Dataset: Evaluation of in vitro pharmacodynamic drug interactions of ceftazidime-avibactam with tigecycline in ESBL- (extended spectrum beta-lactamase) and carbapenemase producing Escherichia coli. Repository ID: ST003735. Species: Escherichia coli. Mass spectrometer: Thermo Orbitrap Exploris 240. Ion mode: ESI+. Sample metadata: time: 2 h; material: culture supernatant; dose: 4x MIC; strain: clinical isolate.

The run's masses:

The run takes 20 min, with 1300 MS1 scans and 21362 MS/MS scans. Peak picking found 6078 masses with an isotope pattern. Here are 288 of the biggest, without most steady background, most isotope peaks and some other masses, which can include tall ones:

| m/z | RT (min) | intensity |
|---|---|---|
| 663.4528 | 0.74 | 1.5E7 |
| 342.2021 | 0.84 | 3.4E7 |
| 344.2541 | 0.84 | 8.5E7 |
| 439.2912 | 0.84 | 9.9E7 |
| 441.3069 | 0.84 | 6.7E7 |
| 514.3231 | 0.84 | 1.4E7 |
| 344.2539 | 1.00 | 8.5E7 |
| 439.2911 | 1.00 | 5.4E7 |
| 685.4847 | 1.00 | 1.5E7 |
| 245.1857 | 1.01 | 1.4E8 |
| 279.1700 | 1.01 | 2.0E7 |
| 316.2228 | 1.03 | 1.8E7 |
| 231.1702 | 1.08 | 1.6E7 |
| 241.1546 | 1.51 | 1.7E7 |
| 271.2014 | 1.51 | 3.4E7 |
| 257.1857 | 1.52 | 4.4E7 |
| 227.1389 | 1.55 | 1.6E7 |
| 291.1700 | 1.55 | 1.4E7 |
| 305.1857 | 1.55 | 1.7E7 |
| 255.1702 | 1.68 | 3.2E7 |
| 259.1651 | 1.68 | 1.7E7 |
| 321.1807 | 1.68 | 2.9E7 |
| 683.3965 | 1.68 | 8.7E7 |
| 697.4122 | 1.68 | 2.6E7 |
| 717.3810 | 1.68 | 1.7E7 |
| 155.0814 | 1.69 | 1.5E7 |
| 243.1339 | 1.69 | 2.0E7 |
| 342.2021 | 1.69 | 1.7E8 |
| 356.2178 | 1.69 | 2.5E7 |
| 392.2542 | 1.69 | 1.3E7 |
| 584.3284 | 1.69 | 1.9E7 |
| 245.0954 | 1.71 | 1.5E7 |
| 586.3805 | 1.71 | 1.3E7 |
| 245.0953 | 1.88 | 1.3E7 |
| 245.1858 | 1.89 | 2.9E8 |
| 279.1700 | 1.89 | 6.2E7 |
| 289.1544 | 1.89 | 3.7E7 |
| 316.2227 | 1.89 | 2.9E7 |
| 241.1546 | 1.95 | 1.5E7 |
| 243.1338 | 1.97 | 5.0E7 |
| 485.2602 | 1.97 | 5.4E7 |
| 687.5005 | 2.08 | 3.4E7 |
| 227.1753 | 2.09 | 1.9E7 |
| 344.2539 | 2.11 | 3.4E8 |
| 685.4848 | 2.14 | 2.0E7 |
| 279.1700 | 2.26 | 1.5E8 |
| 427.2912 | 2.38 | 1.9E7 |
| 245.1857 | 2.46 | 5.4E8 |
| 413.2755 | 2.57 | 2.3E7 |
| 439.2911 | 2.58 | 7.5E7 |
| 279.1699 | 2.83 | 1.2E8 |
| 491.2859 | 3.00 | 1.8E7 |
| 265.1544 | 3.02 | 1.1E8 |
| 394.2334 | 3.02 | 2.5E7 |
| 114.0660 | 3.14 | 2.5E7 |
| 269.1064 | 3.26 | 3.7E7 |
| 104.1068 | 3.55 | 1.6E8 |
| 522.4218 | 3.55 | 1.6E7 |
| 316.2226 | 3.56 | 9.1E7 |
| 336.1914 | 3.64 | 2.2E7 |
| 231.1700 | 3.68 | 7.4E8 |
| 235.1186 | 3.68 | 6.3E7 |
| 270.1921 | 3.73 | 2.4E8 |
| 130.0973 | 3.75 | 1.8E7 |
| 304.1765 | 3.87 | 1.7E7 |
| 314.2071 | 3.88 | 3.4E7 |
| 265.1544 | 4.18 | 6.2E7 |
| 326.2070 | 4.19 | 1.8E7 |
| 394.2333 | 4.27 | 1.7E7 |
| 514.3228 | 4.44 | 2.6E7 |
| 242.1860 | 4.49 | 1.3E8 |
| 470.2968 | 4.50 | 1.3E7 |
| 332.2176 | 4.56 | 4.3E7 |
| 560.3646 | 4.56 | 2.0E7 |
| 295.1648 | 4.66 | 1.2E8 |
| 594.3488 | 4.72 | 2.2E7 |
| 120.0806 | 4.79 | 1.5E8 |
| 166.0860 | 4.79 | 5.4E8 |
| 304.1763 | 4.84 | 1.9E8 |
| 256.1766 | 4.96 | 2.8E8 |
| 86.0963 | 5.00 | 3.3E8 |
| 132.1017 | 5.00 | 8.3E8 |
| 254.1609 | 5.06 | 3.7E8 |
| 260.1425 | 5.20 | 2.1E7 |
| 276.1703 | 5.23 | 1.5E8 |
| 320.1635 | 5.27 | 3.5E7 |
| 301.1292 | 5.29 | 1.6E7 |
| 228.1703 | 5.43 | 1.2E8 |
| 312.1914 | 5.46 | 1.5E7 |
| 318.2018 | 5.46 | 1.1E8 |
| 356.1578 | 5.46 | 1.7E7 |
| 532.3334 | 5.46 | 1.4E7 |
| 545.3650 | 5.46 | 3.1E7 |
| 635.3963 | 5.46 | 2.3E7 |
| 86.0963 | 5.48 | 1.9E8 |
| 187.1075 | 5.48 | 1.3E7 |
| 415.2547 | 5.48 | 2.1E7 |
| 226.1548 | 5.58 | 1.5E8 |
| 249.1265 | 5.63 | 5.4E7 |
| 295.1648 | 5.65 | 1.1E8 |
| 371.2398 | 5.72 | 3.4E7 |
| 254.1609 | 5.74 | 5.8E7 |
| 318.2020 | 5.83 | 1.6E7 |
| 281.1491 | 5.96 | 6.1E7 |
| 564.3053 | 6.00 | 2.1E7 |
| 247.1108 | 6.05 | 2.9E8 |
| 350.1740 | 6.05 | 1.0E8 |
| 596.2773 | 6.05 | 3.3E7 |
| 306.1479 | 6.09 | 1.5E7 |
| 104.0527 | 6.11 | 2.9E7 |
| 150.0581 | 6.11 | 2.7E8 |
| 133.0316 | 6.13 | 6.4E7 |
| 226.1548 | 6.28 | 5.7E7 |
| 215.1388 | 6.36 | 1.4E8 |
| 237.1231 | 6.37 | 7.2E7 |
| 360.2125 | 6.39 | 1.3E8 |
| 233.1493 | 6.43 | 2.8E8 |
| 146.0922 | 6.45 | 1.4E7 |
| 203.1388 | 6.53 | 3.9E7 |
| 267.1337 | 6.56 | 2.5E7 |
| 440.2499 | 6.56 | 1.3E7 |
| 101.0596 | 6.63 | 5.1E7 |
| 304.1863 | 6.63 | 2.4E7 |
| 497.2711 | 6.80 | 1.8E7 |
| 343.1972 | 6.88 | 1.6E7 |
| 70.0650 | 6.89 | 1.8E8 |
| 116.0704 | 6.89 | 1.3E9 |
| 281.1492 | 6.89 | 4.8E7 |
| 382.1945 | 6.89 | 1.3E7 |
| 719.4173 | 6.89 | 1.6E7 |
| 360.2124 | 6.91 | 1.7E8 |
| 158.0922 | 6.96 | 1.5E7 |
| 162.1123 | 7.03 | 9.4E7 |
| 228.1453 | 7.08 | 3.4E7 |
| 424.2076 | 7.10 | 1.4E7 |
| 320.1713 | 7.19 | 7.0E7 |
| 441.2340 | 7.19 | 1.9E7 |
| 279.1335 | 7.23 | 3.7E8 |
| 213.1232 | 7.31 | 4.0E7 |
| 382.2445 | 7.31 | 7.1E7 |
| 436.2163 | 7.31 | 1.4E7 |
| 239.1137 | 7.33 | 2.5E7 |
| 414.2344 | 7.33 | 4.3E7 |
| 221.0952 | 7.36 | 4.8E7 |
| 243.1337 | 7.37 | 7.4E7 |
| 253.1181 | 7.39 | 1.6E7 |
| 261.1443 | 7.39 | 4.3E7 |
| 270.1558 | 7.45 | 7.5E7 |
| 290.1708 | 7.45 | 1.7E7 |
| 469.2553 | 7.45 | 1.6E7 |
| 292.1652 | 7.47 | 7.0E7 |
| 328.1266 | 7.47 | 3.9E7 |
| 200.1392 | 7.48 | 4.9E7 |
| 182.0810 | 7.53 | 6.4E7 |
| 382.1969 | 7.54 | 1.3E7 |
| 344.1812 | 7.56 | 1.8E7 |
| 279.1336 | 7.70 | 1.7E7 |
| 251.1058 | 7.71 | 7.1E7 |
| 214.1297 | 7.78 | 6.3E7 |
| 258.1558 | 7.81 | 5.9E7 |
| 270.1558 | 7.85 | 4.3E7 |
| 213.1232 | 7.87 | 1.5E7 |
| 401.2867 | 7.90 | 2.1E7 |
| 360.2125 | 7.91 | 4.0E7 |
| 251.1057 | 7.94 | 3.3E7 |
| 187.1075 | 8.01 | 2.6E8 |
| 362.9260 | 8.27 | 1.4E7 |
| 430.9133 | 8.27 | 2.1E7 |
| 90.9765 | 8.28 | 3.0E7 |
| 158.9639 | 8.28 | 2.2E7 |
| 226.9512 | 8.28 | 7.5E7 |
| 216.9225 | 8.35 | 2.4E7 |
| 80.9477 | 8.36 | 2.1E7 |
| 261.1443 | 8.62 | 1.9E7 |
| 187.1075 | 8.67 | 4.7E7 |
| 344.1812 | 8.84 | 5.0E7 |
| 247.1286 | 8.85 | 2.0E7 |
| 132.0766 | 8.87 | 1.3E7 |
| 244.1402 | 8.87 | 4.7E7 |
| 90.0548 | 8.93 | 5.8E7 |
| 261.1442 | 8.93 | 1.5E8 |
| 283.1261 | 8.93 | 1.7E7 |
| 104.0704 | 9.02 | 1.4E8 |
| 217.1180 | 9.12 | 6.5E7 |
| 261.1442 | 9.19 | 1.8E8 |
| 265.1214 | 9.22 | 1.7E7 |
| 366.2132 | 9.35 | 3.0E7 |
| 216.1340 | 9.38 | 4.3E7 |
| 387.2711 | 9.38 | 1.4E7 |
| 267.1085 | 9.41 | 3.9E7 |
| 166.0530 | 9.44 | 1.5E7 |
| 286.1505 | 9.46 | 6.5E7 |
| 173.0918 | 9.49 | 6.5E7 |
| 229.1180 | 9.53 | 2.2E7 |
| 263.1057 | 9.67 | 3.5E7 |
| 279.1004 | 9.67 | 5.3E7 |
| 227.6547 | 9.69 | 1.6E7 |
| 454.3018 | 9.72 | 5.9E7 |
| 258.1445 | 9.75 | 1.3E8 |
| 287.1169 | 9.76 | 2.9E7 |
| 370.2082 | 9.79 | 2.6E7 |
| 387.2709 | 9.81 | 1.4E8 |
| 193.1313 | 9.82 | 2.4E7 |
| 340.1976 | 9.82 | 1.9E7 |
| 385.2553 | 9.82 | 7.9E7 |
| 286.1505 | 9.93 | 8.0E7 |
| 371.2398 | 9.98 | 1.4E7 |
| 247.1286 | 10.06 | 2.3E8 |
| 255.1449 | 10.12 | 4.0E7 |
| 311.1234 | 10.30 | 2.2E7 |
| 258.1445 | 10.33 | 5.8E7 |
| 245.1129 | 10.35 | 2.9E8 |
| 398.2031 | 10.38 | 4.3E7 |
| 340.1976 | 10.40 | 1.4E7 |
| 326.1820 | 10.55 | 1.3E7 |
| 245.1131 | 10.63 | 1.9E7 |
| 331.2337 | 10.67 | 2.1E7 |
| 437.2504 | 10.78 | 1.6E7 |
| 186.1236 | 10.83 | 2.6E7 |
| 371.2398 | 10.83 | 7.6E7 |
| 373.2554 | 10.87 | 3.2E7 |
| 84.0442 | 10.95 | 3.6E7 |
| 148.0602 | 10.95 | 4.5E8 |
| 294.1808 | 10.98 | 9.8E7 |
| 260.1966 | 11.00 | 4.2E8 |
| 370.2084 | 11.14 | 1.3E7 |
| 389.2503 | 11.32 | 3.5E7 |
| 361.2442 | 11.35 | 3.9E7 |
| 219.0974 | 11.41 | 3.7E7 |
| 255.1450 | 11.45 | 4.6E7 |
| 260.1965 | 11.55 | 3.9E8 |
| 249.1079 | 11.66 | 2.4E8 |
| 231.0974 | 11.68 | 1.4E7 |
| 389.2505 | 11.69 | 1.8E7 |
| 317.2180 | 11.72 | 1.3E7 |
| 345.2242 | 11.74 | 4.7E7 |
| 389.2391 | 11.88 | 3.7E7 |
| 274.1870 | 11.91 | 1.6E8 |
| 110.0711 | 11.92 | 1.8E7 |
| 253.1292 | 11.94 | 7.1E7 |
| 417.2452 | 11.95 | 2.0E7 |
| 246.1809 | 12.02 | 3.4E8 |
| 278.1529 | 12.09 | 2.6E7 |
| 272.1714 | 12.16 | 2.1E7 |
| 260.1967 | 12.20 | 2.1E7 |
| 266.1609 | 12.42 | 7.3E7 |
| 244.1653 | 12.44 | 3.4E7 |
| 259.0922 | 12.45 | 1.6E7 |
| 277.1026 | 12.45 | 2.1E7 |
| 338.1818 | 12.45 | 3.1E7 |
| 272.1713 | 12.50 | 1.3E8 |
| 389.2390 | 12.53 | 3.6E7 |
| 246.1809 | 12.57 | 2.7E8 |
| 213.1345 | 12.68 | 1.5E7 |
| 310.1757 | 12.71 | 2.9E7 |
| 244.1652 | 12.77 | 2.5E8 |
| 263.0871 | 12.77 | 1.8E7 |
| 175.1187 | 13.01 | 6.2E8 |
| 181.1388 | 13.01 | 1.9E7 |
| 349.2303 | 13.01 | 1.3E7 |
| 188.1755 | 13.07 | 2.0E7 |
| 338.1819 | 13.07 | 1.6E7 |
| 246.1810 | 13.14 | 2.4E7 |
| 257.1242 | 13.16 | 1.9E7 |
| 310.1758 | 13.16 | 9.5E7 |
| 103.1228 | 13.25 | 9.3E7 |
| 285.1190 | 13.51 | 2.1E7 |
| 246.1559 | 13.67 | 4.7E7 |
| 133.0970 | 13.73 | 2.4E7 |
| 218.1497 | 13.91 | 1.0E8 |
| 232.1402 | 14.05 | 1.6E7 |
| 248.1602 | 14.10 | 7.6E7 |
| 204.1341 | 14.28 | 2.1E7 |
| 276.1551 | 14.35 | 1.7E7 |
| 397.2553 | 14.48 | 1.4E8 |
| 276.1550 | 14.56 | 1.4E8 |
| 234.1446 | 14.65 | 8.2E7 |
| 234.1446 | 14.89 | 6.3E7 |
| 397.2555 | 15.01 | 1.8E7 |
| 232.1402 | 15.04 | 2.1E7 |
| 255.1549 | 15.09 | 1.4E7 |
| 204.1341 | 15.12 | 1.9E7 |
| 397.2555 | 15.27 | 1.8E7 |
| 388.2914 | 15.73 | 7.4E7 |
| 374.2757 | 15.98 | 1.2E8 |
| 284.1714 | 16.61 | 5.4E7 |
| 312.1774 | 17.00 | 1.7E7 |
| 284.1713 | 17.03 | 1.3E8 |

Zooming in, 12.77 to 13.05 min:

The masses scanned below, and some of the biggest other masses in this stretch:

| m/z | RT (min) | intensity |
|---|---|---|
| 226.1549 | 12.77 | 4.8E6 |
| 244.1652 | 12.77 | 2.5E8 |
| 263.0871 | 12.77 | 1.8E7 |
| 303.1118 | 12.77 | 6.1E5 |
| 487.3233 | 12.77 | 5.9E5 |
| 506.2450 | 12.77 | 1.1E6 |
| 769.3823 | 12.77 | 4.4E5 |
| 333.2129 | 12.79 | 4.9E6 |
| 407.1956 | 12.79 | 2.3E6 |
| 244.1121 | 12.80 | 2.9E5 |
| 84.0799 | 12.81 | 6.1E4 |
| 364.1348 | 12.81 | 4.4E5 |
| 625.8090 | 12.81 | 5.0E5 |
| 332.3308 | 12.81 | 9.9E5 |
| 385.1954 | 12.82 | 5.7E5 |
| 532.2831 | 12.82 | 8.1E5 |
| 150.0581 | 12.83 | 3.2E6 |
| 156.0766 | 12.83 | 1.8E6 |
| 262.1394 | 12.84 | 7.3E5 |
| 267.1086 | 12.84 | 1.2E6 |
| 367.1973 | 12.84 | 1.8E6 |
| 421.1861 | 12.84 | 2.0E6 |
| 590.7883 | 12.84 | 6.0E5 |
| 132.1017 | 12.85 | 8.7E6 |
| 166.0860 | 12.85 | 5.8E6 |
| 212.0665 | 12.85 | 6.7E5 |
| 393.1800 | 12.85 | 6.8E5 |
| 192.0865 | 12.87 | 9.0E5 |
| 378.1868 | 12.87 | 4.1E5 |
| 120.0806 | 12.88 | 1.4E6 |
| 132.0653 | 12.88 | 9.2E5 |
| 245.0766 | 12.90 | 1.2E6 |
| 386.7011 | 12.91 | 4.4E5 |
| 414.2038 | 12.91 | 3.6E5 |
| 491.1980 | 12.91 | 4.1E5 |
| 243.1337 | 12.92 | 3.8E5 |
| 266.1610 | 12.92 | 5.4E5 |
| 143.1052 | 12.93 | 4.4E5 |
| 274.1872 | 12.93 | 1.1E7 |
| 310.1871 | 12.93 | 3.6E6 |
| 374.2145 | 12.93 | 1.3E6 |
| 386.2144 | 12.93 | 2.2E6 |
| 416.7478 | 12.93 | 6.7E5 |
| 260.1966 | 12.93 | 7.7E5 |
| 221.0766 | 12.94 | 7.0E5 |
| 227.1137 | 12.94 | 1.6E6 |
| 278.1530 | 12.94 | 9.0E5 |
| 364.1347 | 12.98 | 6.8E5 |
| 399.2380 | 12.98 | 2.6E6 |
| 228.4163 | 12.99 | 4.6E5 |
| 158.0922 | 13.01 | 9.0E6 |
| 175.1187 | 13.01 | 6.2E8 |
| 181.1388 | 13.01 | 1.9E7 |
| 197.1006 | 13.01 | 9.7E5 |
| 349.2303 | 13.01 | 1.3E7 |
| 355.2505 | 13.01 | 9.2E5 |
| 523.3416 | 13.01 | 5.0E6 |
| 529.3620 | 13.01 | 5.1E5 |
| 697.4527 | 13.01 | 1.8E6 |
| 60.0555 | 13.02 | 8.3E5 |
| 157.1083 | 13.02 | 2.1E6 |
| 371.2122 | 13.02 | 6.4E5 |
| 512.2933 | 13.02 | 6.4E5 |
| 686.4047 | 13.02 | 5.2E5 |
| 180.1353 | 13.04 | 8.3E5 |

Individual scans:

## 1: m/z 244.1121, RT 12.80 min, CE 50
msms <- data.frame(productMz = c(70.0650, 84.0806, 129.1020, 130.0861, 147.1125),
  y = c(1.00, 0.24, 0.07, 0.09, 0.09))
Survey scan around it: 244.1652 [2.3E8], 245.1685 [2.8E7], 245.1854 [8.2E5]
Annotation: Fragments with one fitting formula: 130.0861 C6H12NO2+, 129.1020 C6H13N2O+, 84.0806 C5H10N+, 70.0650 C4H8N+. Often a marker: 84.0806 (lysine or pipecolate immonium), 70.0650 (proline immonium); isomers are possible. No formula scored well. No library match. The spectrum may be mixed.

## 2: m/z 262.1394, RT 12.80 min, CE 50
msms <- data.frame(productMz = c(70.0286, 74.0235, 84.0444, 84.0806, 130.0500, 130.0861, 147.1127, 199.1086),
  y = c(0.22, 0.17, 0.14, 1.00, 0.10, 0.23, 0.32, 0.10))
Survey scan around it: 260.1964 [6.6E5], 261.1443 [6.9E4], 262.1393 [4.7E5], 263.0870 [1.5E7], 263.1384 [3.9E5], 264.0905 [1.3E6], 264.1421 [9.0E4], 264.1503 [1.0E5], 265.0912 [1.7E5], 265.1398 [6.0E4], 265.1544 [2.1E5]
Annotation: C10H20N3O5+; most likely C10H19N3O5 as [M+H]+. No structure assigned.
Candidates for C10H19N3O5 [M+H]+, with the chance of each:
N6-beta-Aspartyllysine, NC(CCCCNC(=O)CC(N)C(=O)O)C(=O)O 0.14
none of these 0.86
Fragment ions:
147.1127 = C6H15N2O2+
130.0861 = C6H12NO2+
130.0500 = C5H8NO3+
84.0806 = C5H10N+
84.0444 = C4H6NO+
74.0235 = C2H4NO2+
70.0286 = C3H4NO+

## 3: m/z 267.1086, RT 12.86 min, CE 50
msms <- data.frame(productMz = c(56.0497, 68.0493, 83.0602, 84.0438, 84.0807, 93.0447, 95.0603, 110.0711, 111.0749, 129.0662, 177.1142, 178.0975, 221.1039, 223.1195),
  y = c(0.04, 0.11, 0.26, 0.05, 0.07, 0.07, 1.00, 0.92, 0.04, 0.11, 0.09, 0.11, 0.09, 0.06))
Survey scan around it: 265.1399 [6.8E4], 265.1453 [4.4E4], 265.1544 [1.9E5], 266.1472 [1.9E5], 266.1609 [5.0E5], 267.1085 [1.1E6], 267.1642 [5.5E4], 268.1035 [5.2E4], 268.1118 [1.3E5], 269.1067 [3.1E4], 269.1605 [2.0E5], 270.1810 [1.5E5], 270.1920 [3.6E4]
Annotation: C11H15N4O4+; most likely C11H14N4O4 as [M+H]+. No structure assigned. Class: Carboxylic acids and derivatives.
Candidates, with the chance of each:
O=C1CCC(C(=O)NC(Cc2cnc[nH]2)C(=O)O)N1 as [M+H]+ 0.17
gamma-Glu-His, NC(CCC(=O)NC(Cc1cnc[nH]1)C(=O)O)C(=O)O as [M+H-H2O]+ 0.07
none of these 0.76
Fragment ions:
223.1195 = C10H15N4O2+ (loss of CO2)
221.1039 = C10H13N4O2+ (loss of CH2O2)
178.0975 = C9H12N3O+ (loss of C2H3NO3)
177.1142 = C9H13N4+ (loss of C2H2O4)
129.0662 = C5H9N2O2+
110.0711 = C5H8N3+
95.0603 = C5H7N2+
93.0447 = C5H5N2+
84.0807 = C5H10N+
84.0438 = C4H6NO+
83.0602 = C4H7N2+
68.0493 = C4H6N+
56.0497 = C3H6N+

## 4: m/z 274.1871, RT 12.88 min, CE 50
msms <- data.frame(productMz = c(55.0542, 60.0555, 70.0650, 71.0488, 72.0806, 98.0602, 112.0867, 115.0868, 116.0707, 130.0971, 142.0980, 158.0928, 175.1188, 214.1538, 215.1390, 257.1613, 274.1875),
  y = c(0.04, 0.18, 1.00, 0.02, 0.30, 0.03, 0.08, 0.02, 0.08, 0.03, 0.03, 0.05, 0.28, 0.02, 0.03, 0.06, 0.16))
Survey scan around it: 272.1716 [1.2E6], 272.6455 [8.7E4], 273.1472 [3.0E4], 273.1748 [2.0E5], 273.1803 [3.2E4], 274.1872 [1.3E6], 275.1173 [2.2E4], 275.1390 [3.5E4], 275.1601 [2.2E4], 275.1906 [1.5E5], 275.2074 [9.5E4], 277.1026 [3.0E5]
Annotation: C11H24N5O3+; most likely C11H23N5O3 as [M+H]+. No structure assigned.
Candidates for C11H23N5O3 [M+H]+, with the chance of each:
Arg-Val, CC(C)C(NC(=O)C(N)CCCNC(=N)N)C(=O)O 0.10
none of these 0.90
Fragment ions:
274.1875 = C11H24N5O3+ (precursor)
257.1613 = C11H21N4O3+ (loss of NH3)
175.1188 = C6H15N4O2+ (loss of C5H9NO)
158.0928 = C6H12N3O2+
116.0707 = C5H10NO2+
112.0867 = C5H10N3+
72.0806 = C4H10N+
70.0650 = C4H8N+
55.0542 = C4H7+

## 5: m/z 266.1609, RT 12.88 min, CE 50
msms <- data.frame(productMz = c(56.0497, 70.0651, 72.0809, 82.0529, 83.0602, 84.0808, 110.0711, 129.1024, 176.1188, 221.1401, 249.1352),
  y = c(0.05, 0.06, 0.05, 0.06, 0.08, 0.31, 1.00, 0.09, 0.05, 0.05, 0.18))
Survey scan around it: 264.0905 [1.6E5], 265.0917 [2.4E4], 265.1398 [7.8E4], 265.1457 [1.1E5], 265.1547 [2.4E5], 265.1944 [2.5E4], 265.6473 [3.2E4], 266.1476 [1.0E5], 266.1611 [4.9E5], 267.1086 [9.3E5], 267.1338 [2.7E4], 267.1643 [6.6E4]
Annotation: Ion formula C12H20N5O2+; adduct and structure open.
Fragment ions:
249.1352 = C12H17N4O2+ (loss of NH3)
176.1188 = C10H14N3+ (loss of C2H6N2O2)
129.1024 = C6H13N2O+
110.0711 = C5H8N3+
84.0808 = C5H10N+
83.0602 = C4H7N2+
72.0809 = C4H10N+
70.0651 = C4H8N+
56.0497 = C3H6N+

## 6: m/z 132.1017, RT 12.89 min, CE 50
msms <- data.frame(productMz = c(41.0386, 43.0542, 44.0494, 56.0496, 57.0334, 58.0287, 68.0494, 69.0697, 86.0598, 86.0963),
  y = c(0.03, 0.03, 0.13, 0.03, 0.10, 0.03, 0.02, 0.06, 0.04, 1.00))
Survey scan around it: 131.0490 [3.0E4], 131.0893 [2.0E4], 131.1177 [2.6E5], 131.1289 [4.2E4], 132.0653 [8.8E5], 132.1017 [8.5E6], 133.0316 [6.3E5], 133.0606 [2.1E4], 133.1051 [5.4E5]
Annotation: [M+H]+ of C6H13NO2. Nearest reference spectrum Leucine, CC(C)CC(N)C(=O)O; the fit is partial, so an isomer is as likely. Alternative with the same formula: Norleucine (CCCCC(N)C(=O)O).
Fragment ions:
86.0963 = C5H12N+ (loss of CH2O2)
69.0697 = C5H9+ (loss of CH5NO2)
44.0494 = C2H6N+ (loss of C4H8O2)
43.0542 = C3H7+ (loss of C3H7NO2)
41.0386 = C3H5+ (loss of C3H9NO2)

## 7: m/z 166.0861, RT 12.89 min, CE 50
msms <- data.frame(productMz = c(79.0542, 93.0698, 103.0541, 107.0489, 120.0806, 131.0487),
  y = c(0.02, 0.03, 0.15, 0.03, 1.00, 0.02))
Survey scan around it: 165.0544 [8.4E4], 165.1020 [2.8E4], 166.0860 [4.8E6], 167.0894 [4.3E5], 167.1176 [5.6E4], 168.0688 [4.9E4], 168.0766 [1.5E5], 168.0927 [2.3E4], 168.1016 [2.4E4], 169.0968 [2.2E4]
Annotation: [M+H]+, C9H11NO2, NC(Cc1ccccc1)C(=O)O, Phenylalanine [level 2].
Fragment ions:
131.0487 = C9H7O+ (loss of H2O + NH3)
120.0806 = C8H10N+ (loss of CH2O2)
107.0489 = C7H7O+ (loss of C2H5NO)
103.0541 = C8H7+ (loss of CH5NO2)
93.0698 = C7H9+ (loss of C2H3NO2)
79.0542 = C6H7+ (loss of C3H5NO2)

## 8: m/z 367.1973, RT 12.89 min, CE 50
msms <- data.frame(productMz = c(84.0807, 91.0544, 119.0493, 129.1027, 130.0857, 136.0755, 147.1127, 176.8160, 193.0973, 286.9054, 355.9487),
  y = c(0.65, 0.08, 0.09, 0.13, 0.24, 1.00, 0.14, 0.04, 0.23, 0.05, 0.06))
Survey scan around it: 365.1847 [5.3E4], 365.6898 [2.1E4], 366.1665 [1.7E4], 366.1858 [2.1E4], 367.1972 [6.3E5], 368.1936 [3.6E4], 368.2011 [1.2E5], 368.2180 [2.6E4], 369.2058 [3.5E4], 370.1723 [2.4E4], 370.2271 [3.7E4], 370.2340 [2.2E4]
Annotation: C17H27N4O5+; most likely C17H26N4O5 as [M+H]+. No structure assigned.
Candidates for C17H26N4O5 [M+H]+, with the chance of each:
Gly-Tyr-Lys, NCCCCC(NC(=O)C(Cc1ccc(O)cc1)NC(=O)CN)C(=O)O 0.48
tyrosylglycyllysine, NCCCCC(NC(=O)CNC(=O)C(N)Cc1ccc(O)cc1)C(=O)O 0.05
none of these 0.47
Fragment ions:
193.0973 = C10H13N2O2+
147.1127 = C6H15N2O2+
136.0755 = C8H10NO+
130.0857 = C6H12NO2+
129.1027 = C6H13N2O+
119.0493 = C8H7O+
91.0544 = C7H7+
84.0807 = C5H10N+

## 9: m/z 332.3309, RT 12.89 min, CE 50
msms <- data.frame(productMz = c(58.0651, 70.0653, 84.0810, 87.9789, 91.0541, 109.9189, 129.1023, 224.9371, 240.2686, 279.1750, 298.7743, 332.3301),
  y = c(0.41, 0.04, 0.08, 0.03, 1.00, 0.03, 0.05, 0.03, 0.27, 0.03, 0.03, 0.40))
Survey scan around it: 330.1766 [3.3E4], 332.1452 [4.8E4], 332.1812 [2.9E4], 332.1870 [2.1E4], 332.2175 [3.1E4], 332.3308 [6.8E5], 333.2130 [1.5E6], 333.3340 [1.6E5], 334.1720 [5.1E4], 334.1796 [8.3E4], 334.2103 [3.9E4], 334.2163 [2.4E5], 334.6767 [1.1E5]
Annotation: Ion formula C23H42N+; adduct and structure open.
Fragment ions:
332.3301 = C23H42N+ (precursor)
240.2686 = C16H34N+ (loss of C7H8)
91.0541 = C7H7+
84.0810 = C5H10N+
70.0653 = C4H8N+
58.0651 = C3H8N+

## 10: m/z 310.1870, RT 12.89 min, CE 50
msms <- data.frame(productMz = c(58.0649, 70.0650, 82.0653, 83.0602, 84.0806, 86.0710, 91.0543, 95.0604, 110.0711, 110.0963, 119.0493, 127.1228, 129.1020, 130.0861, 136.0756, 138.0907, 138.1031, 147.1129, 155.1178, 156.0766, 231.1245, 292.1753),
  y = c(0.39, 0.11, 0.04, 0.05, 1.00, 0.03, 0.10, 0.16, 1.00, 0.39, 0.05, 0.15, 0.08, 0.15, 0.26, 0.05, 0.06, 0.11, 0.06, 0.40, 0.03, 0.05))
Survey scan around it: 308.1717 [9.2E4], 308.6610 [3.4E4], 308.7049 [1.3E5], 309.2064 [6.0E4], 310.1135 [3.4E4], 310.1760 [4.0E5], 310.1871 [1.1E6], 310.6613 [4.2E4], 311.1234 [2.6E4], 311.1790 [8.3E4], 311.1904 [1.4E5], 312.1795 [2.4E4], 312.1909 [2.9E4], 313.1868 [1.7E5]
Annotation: Formula C14H23N5O3 ([M+H]+), rings plus double bonds: 6. No structure assigned.
Fragment ions:
156.0766 = C6H10N3O2+
155.1178 = C8H15N2O+
147.1129 = C6H15N2O2+
138.1031 = C7H12N3+
138.0907 = C8H12NO+
136.0756 = C8H10NO+
130.0861 = C6H12NO2+
129.1020 = C6H13N2O+
127.1228 = C7H15N2+
119.0493 = C8H7O+
110.0963 = C7H12N+
110.0711 = C5H8N3+
95.0604 = C5H7N2+
91.0543 = C7H7+
84.0806 = C5H10N+
83.0602 = C4H7N2+
82.0653 = C5H8N+
70.0650 = C4H8N+
58.0649 = C3H8N+

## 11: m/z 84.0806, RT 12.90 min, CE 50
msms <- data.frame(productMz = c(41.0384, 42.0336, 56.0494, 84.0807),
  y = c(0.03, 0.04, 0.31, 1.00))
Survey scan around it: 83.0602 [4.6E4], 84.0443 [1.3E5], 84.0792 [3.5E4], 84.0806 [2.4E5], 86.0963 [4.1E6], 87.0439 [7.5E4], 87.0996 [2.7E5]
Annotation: Ion formula C5H10N+; adduct and structure open. May be an in-source fragment.
Fragment ions:
84.0807 = C5H10N+ (precursor)
56.0494 = C3H6N+ (loss of C2H4)
42.0336 = C2H4N+ (loss of C3H6)
41.0384 = C3H5+ (loss of C2H5N)

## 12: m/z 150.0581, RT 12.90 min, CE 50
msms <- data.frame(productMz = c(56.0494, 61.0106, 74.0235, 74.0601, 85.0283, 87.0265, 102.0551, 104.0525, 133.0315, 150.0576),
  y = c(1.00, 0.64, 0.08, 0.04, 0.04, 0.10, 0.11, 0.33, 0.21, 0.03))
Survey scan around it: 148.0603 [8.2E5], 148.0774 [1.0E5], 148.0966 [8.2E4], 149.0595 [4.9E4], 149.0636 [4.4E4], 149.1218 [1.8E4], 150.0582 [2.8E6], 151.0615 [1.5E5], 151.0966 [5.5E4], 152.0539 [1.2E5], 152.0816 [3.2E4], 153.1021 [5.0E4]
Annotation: Methionine, C5H11NO2S, [M+H]+, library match (level 2). SMILES CSCCC(N)C(=O)O.
Fragment ions:
150.0576 = C5H12NO2S+ (precursor)
133.0315 = C5H9O2S+ (loss of NH3)
104.0525 = C4H10NS+ (loss of CH2O2)
102.0551 = C4H8NO2+ (loss of CH4S)
87.0265 = C4H7S+ (loss of CH5NO2)
85.0283 = C4H5O2+
74.0601 = C3H8NO+ (loss of C2H4OS)
74.0235 = C2H4NO2+ (loss of C3H8S)
61.0106 = C2H5S+ (loss of C3H7NO2)
56.0494 = C3H6N+ (loss of C2H6O2S)

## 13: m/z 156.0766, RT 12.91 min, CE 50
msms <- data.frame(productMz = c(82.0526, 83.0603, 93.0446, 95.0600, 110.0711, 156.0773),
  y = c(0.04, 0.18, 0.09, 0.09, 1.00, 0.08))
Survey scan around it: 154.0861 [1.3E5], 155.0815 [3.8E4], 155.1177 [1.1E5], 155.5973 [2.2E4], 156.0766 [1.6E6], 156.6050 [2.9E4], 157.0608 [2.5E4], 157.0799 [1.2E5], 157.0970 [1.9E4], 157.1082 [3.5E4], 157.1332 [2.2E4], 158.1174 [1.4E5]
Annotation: Level 2: histidine | C6H9N3O2 | [M+H]+ | NC(Cc1cnc[nH]1)C(=O)O.
Fragment ions:
156.0773 = C6H10N3O2+ (precursor)
110.0711 = C5H8N3+ histidine immonium
95.0600 = C5H7N2+ (loss of CH3NO2)
93.0446 = C5H5N2+ (loss of CH5NO2)
83.0603 = C4H7N2+ from *Cc1cnc[nH]1

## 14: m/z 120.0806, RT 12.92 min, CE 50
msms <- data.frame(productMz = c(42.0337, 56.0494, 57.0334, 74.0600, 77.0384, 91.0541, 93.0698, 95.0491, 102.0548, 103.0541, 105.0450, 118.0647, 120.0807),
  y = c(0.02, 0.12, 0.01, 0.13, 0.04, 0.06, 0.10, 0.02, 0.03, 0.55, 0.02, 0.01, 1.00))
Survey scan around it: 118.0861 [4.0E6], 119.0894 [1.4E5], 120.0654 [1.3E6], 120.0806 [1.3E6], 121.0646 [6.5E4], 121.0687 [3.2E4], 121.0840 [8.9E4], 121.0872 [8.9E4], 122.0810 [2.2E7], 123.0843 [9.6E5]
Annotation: Ion formula C8H10N+; adduct and structure open. May be an in-source fragment.
Fragment ions:
120.0807 = C8H10N+ (precursor)
103.0541 = C8H7+ (loss of NH3)
93.0698 = C7H9+ (loss of HCN)
91.0541 = C7H7+ (loss of CH3N)
77.0384 = C6H5+ (loss of C2H5N)
56.0494 = C3H6N+ (loss of C5H4)

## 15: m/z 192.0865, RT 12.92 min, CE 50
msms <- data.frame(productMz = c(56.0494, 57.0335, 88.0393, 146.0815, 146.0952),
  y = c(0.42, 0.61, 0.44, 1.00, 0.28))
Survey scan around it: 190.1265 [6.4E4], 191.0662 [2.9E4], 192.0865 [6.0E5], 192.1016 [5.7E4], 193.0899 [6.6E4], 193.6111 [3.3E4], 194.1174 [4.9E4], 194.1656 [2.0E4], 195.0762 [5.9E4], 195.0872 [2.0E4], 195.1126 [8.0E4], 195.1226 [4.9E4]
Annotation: C7H14NO5+; most likely C7H13NO5 as [M+H]+. No structure assigned.
Candidates for C7H13NO5 [M+H]+, with the chance of each:
CC(NC(C(=O)O)C(C)O)C(=O)O 0.24
CC(CO)NC(CC(=O)O)C(=O)O 0.08
none of these 0.68
Fragment ions:
146.0815 = C6H12NO3+ (loss of CH2O2)
88.0393 = C3H6NO2+
57.0335 = C3H5O+
56.0494 = C3H6N+

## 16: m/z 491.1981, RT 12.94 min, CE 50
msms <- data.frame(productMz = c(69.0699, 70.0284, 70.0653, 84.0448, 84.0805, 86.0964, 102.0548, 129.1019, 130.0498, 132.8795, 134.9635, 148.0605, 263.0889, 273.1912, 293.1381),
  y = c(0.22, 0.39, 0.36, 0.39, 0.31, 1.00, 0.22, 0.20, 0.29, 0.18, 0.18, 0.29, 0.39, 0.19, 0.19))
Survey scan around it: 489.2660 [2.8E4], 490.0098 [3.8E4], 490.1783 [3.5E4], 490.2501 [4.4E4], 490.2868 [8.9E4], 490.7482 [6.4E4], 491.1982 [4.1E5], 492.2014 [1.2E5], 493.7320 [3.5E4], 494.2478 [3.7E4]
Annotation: C19H31N4O11+; most likely C19H30N4O11 as [M+H]+. No structure assigned.
Candidates for C19H30N4O11 [M+H]+, with the chance of each:
CC(C)CC(N)C(=O)NC(CC(=O)O)C(=O)NC(CC(=O)O)C(=O)NC(CCC(=O)O)C(=O)O (in silico) 0.13
Asp-Leu-Glu-Asp, CC(C)CC(NC(=O)C(N)CC(=O)O)C(=O)NC(CCC(=O)O)C(=O)NC(CC(=O)O)C(=O)O 0.05
CCC(C)C(N)C(=O)NC(CC(=O)O)C(=O)NC(CC(=O)O)C(=O)NC(CCC(=O)O)C(=O)O (in silico) 0.03
none of these 0.79
Fragment ions:
293.1381 = C16H21O5+
273.1912 = C12H25N4O3+
263.0889 = C12H13N3O4+•
148.0605 = C5H10NO4+
130.0498 = C5H8NO3+
129.1019 = C6H13N2O+
102.0548 = C4H8NO2+
86.0964 = C5H12N+
84.0805 = C5H10N+
84.0448 = C4H6NO+
70.0653 = C4H8N+
70.0284 = C3H4NO+
69.0699 = C5H9+

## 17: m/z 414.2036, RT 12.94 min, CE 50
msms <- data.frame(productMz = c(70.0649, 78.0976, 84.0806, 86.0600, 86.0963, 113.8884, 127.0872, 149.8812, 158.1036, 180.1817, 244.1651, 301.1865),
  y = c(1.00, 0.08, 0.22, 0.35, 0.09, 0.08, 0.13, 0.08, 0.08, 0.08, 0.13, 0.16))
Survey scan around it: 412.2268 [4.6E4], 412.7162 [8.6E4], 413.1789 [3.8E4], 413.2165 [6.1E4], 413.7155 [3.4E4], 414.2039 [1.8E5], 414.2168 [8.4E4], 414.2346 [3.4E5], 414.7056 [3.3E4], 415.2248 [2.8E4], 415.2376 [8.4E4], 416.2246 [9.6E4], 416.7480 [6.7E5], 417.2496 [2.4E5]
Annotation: Fragments with one fitting formula: 86.0963 C5H12N+, 86.0600 C4H8NO+, 84.0806 C5H10N+, 70.0649 C4H8N+. Often a marker: 84.0806 (lysine or pipecolate immonium), 70.0649 (proline immonium); isomers are possible. No formula scored well. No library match. The spectrum may be mixed.

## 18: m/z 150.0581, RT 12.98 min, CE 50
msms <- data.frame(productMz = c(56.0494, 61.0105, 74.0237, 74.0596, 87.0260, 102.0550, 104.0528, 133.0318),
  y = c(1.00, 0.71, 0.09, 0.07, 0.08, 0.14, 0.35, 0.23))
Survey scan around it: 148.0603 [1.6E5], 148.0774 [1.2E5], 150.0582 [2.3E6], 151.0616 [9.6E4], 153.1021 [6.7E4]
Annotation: C5H11NO2S, seen as [M+H]+. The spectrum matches Methionine, CSCCC(N)C(=O)O (MSI level 2).
Fragment ions:
133.0318 = C5H9O2S+ (loss of NH3)
104.0528 = C4H10NS+ (loss of CH2O2)
102.0550 = C4H8NO2+ (loss of CH4S)
87.0260 = C4H7S+ (loss of CH5NO2)
74.0596 = C3H8NO+ (loss of C2H4OS)
74.0237 = C2H4NO2+ (loss of C3H8S)
61.0105 = C2H5S+ (loss of C3H7NO2)
56.0494 = C3H6N+ (loss of C2H6O2S)

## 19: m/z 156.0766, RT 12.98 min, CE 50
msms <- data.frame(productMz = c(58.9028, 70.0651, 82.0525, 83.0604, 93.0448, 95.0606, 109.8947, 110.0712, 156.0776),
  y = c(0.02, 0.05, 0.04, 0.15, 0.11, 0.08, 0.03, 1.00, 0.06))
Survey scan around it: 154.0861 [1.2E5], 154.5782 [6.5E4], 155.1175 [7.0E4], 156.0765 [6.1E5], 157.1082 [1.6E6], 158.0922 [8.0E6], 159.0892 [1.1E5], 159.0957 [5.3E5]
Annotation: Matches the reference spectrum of histidine. Formula C6H9N3O2, ion [M+H]+, structure c1(CC(N)C(=O)O)cnc[nH]1.
Fragment ions:
156.0776 = C6H10N3O2+ (precursor)
110.0712 = C5H8N3+ histidine immonium
95.0606 = C5H7N2+ (loss of CH3NO2)
93.0448 = C5H5N2+ (loss of CH5NO2)
83.0604 = C4H7N2+ from *Cc1cnc[nH]1

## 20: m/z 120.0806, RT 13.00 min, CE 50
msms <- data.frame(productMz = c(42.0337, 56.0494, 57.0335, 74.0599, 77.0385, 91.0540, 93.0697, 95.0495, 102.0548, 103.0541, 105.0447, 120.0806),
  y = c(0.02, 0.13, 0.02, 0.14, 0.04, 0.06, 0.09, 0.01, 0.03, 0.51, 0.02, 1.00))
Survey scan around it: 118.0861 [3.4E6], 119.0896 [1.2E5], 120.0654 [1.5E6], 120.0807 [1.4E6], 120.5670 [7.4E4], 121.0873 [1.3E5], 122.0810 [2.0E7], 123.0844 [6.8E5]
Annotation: Ion formula C8H10N+; adduct and structure open. May be an in-source fragment.
Fragment ions:
120.0806 = C8H10N+ (precursor)
103.0541 = C8H7+ (loss of NH3)
93.0697 = C7H9+ (loss of HCN)
91.0540 = C7H7+ (loss of CH3N)
77.0385 = C6H5+ (loss of C2H5N)
56.0494 = C3H6N+ (loss of C5H4)

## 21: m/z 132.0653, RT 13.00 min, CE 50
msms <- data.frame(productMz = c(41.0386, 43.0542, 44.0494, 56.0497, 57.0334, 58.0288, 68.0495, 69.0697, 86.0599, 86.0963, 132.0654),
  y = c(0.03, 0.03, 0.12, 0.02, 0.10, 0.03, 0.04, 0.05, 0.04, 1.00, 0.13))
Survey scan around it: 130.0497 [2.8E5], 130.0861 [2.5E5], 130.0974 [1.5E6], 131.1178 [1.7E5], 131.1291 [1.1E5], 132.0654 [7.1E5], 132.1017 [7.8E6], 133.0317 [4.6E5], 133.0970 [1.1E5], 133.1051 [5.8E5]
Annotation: Ion formula C5H10NO3+; adduct and structure open. Much of the strong signal is not assigned to this ion. The spectrum may be mixed.

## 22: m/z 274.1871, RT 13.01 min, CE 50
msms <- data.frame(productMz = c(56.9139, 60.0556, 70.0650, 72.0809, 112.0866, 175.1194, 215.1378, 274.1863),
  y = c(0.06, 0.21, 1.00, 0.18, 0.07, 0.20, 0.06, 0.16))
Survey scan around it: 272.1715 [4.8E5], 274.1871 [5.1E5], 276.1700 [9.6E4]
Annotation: C11H24N5O3+; most likely C11H23N5O3 as [M+H]+. No structure assigned.
Candidates for C11H23N5O3 [M+H]+, with the chance of each:
Arg-Val, CC(C)C(NC(=O)C(N)CCCNC(=N)N)C(=O)O 0.10
none of these 0.90
Fragment ions:
274.1863 = C11H24N5O3+ (precursor)
175.1194 = C6H15N4O2+ (loss of C5H9NO)
112.0866 = C5H10N3+
72.0809 = C4H10N+
70.0650 = C4H8N+

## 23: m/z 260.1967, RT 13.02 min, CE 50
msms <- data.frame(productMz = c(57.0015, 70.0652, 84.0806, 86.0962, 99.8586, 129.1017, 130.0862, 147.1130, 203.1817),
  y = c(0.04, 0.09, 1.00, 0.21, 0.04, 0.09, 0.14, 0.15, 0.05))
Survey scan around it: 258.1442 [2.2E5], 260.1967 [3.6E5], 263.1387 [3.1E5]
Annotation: C12H26N3O3+; most likely C12H25N3O3 as [M+H]+. No structure assigned.
Fragment ions:
147.1130 = C6H15N2O2+
130.0862 = C6H12NO2+
129.1017 = C6H13N2O+
86.0962 = C5H12N+
84.0806 = C5H10N+
70.0652 = C4H8N+

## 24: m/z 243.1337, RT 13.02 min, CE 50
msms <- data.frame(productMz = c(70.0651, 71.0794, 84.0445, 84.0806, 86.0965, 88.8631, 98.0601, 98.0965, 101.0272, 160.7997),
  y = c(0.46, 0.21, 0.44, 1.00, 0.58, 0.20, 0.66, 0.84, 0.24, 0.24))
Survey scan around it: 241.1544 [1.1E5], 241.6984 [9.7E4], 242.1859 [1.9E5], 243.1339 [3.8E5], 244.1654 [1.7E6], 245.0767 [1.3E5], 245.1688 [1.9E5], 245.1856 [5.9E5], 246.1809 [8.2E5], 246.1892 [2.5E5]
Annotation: Ion formula C11H19N2O4+; adduct and structure open.
Fragment ions:
98.0965 = C6H12N+
98.0601 = C5H8NO+
86.0965 = C5H12N+
84.0806 = C5H10N+
84.0445 = C4H6NO+
70.0651 = C4H8N+

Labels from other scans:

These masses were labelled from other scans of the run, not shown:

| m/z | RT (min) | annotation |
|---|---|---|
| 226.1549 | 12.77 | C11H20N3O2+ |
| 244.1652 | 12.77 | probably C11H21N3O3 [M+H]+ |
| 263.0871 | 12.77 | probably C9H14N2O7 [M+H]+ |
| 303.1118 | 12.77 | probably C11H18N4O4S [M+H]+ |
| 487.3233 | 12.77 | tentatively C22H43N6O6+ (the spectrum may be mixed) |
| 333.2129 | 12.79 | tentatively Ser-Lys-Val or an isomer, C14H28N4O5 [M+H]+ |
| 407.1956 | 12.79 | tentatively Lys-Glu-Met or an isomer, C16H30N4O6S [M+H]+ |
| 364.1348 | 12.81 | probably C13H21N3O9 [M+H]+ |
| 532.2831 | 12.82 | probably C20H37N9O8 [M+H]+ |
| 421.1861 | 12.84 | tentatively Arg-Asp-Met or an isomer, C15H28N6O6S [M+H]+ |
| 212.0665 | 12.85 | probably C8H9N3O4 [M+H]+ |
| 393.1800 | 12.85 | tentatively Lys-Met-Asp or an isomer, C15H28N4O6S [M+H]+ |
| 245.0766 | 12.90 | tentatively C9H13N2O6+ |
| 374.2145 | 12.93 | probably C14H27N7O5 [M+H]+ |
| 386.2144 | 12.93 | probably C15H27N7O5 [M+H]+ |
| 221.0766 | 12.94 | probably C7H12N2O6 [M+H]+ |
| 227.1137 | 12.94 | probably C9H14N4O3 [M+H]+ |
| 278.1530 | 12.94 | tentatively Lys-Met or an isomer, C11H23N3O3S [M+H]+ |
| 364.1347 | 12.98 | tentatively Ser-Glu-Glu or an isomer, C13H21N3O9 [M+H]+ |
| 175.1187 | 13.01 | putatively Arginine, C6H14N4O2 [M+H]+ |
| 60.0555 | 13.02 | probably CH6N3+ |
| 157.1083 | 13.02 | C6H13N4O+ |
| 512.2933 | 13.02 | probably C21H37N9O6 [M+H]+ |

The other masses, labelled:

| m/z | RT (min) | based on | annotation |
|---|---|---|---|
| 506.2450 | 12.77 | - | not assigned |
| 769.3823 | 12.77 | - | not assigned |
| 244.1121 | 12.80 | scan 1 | not assigned |
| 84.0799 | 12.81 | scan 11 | C5H10N+ |
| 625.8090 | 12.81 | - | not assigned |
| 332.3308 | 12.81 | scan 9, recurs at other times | C23H42N+ (perhaps background, or a peak's tail) |
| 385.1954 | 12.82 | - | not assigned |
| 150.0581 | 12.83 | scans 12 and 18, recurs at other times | putatively Methionine, C5H11NO2S [M+H]+ (perhaps background, or a peak's tail) |
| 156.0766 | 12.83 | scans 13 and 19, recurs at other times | putatively histidine, C6H9N3O2 [M+H]+ (perhaps background, or a peak's tail) |
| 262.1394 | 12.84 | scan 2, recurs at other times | probably C10H19N3O5 [M+H]+ (perhaps background, or a peak's tail) |
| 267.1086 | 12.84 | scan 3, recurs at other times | probably C11H14N4O4 [M+H]+ (perhaps background, or a peak's tail) |
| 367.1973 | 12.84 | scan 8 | probably C17H26N4O5 [M+H]+ |
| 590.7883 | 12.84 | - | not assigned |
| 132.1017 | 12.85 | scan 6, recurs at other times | tentatively Leucine or an isomer, C6H13NO2 [M+H]+ (perhaps background, or a peak's tail) |
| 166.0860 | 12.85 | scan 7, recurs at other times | putatively Phenylalanine, C9H11NO2 [M+H]+ (perhaps background, or a peak's tail) |
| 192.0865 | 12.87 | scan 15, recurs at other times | probably C7H13NO5 [M+H]+ (perhaps background, or a peak's tail) |
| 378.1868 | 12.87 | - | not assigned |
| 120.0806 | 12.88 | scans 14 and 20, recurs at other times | C8H10N+ (perhaps background, or a peak's tail) |
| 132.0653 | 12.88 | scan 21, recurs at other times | probably C5H10NO3+ (the spectrum may be mixed) (perhaps background, or a peak's tail) |
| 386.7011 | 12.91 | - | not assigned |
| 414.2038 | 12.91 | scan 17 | not assigned |
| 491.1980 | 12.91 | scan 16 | probably C19H30N4O11 [M+H]+ |
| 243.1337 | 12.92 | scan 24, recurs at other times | C11H19N2O4+ (perhaps background, or a peak's tail) |
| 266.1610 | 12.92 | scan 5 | C12H20N5O2+ |
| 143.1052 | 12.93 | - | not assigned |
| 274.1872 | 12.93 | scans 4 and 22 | probably C11H23N5O3 [M+H]+ |
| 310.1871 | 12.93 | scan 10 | probably C14H23N5O3 [M+H]+ |
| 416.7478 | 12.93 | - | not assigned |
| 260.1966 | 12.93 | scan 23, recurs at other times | probably C12H25N3O3 [M+H]+ (perhaps background, or a peak's tail) |
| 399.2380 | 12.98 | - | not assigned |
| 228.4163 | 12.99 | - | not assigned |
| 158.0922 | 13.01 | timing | probably [M+H-NH3]+ of the molecule that gives 175.1187 (putatively Arginine) |
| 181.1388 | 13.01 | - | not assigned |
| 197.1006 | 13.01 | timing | probably [M+Na]+ of the molecule that gives 175.1187 (putatively Arginine) |
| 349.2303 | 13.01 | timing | probably [2M+H]+ of the molecule that gives 175.1187 (putatively Arginine) |
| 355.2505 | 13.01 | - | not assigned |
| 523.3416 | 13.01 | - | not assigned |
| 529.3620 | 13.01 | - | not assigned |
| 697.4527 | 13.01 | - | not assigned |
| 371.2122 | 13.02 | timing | probably [2M+Na]+ of the molecule that gives 175.1187 (putatively Arginine) |
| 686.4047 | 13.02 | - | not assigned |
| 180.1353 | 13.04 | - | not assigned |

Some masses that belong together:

- At 13.01 min, 5 masses probably come from one molecule, putatively Arginine (C6H14N4O2): 175.1187 [M+H]+, 197.1006 [M+Na]+, 349.2303 [2M+H]+, 371.2122 [2M+Na]+ and 158.0922 [M+H-NH3]+.